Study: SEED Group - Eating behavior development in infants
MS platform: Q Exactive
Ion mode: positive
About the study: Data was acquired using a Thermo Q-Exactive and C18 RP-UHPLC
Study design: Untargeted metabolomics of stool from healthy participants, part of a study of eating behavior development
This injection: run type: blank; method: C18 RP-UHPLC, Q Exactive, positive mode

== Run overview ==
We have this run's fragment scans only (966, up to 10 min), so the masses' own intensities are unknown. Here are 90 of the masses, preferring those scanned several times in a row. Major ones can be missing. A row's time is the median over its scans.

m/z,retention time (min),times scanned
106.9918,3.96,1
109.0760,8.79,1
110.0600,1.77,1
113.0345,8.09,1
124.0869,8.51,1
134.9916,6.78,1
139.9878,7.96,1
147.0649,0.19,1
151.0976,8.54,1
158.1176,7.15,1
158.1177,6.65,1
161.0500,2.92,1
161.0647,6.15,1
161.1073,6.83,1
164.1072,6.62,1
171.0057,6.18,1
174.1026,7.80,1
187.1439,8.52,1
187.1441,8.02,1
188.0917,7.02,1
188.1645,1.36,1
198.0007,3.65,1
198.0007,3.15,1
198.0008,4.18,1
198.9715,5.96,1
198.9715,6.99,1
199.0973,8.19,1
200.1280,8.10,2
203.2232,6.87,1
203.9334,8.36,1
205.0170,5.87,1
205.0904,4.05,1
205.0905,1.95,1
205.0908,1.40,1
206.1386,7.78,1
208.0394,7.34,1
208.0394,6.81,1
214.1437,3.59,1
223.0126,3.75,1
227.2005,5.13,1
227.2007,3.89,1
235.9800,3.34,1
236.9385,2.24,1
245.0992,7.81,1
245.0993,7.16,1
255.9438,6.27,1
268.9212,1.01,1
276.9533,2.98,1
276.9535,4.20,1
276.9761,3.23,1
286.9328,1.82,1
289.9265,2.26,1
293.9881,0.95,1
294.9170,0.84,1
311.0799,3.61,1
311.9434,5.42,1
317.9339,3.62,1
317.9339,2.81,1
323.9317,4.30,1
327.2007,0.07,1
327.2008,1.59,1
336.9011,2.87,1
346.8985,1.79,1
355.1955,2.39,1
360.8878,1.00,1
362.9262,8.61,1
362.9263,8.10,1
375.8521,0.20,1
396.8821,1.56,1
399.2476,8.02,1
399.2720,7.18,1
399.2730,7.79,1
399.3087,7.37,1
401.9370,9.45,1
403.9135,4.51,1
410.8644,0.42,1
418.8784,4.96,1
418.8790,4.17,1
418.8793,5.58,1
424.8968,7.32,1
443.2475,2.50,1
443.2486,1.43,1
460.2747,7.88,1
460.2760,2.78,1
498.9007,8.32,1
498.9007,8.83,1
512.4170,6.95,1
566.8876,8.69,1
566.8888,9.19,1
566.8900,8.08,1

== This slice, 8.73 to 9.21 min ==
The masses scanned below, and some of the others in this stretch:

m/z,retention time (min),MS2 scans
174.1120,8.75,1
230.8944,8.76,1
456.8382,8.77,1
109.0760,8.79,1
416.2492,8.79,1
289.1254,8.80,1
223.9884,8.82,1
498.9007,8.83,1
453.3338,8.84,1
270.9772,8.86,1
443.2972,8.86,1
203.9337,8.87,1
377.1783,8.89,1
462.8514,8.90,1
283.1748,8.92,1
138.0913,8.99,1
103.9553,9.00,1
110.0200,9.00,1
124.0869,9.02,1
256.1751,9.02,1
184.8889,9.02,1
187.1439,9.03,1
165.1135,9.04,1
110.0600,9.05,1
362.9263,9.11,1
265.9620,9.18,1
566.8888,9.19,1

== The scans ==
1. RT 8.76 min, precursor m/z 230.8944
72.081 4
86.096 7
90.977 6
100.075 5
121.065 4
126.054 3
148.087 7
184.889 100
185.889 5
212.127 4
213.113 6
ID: Mass differences fit CH2O2 to 184.889.

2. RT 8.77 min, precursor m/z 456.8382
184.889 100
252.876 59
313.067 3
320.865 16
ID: Likely inorganic or metal-containing ion. (p = 0.80)

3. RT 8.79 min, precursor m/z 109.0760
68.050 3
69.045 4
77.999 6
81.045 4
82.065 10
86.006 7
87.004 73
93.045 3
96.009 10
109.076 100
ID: Likely formula C6H8N2 ([M+H]+, ion C6H9N2+).

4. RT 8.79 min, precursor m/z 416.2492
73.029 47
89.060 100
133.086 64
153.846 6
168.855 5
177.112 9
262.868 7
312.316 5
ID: Likely formula C17H34O10 ([M+NH4]+, ion C17H38NO10+). (p = 0.90).
Peak formulas, by exact mass: 73.029 C3H5O2+; 89.060 C4H9O2+; 133.086 C6H13O3+; 177.112 C8H17O4+
Possible structures for C17H34O10 [M+NH4]+ (probability): O=COCCOCCOCCOCCOCCOCCOCCOCCO (in silico): 21%; something else: 79%

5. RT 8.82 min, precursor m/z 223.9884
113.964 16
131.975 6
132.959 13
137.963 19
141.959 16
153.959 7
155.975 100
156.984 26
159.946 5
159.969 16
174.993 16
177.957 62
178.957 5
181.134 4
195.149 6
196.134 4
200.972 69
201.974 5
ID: Likely inorganic or metal-containing ion. (p = 0.80)

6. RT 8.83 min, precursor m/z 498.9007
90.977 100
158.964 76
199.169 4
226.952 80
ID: Likely salt cluster ion. (p = 0.96)

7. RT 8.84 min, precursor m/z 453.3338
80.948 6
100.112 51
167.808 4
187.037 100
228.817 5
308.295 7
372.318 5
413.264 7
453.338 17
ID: Ion formula probably C30H45O3+. Possibly formed in the source. Some main peaks are unassigned, so the spectrum may be mixed.

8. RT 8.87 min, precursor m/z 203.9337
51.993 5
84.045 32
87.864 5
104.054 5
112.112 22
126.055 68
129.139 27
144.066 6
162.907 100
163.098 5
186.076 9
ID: No confident match or formula.

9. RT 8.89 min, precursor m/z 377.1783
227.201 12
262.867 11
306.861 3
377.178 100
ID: Ion formula probably C15H30NaO9+. Another ion of the same compound would help confirm this.

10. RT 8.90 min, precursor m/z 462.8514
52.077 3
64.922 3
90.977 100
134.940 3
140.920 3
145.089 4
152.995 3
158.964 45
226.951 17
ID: Likely salt cluster ion: C4H8O10Cl2Na6K+. (p = 0.87)

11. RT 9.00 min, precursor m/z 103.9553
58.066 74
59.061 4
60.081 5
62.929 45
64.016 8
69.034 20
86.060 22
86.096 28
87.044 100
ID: No confident match or formula.

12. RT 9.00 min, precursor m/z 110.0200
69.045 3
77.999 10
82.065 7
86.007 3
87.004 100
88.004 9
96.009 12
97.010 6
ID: Likely inorganic or metal-containing ion. This scan alone may not settle the call. (p = 0.89)

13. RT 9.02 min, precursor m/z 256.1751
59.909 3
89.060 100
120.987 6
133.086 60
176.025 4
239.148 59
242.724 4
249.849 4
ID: [M+NH4]+ of C10H22O6; probably pentaethylene glycol, OCCOCCOCCOCCOCCO or a near isomer. (p = 0.74). Class: Organooxygen compounds.
Peak formulas, by exact mass: 89.060 C4H9O2+; 133.086 C6H13O3+; 239.148 C10H23O6+ loss of NH3
Possible structures for C10H22O6 [M+NH4]+ (probability): pentaethylene glycol, OCCOCCOCCOCCOCCO: 45%; something else: 55%

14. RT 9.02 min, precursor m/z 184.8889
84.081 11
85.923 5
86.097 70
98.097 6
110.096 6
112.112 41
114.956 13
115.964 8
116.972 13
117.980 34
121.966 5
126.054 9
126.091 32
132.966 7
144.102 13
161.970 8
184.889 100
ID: Likely inorganic or metal-containing ion. This scan alone may not settle the call. (p = 0.78)

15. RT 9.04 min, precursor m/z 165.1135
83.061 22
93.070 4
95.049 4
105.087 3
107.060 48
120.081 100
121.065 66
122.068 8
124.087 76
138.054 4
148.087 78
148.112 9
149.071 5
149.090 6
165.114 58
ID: Composition C8H13N4+; not identified further. (p = 1.00).
Peak formulas, by exact mass: 83.061 C4H7N2+ loss of C4H6N2; 107.060 C6H7N2+ loss of C2H6N2; 124.087 C6H10N3+ loss of C2H3N; 148.087 C8H10N3+ loss of NH3; 165.114 C8H13N4+ (precursor)

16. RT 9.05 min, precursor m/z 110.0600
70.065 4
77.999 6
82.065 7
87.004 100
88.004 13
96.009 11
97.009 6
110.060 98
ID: Composition C6H8NO+; not identified further. This scan alone may not settle the call.

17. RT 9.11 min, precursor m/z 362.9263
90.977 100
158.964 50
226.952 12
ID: Likely salt cluster ion. (p = 0.94)

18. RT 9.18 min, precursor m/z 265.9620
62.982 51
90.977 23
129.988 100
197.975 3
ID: Likely inorganic or metal-containing ion. (p = 0.80)

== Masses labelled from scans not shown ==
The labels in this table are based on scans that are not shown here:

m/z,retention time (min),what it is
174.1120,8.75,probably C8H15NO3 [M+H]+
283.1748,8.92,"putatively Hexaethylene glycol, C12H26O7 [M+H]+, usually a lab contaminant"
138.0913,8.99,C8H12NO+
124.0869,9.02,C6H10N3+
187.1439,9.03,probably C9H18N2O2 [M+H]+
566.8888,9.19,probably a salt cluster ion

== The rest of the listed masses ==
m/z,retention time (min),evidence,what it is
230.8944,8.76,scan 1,unknown
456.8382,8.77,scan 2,probably an inorganic or metal-containing ion
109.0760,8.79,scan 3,probably C6H8N2 [M+H]+
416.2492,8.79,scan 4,probably C17H34O10 [M+NH4]+
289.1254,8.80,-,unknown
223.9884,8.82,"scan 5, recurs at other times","probably an inorganic or metal-containing ion (perhaps background, or a peak's tail)"
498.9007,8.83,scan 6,probably a salt cluster ion
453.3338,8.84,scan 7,tentatively C30H45O3+ (the spectrum may be mixed)
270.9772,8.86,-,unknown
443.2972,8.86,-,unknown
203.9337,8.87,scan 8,unknown
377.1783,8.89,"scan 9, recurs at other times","tentatively C15H30NaO9+ (perhaps background, or a peak's tail)"
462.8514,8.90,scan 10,probably a salt cluster ion
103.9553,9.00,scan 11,unknown
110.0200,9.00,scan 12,probably an inorganic or metal-containing ion
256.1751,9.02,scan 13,"likely pentaethylene glycol or an isomer, C10H22O6 [M+NH4]+, usually a lab contaminant"
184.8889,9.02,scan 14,probably an inorganic or metal-containing ion
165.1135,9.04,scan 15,C8H13N4+
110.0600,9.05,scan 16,probably C6H8NO+
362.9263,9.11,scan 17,probably a salt cluster ion
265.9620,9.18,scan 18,probably an inorganic or metal-containing ion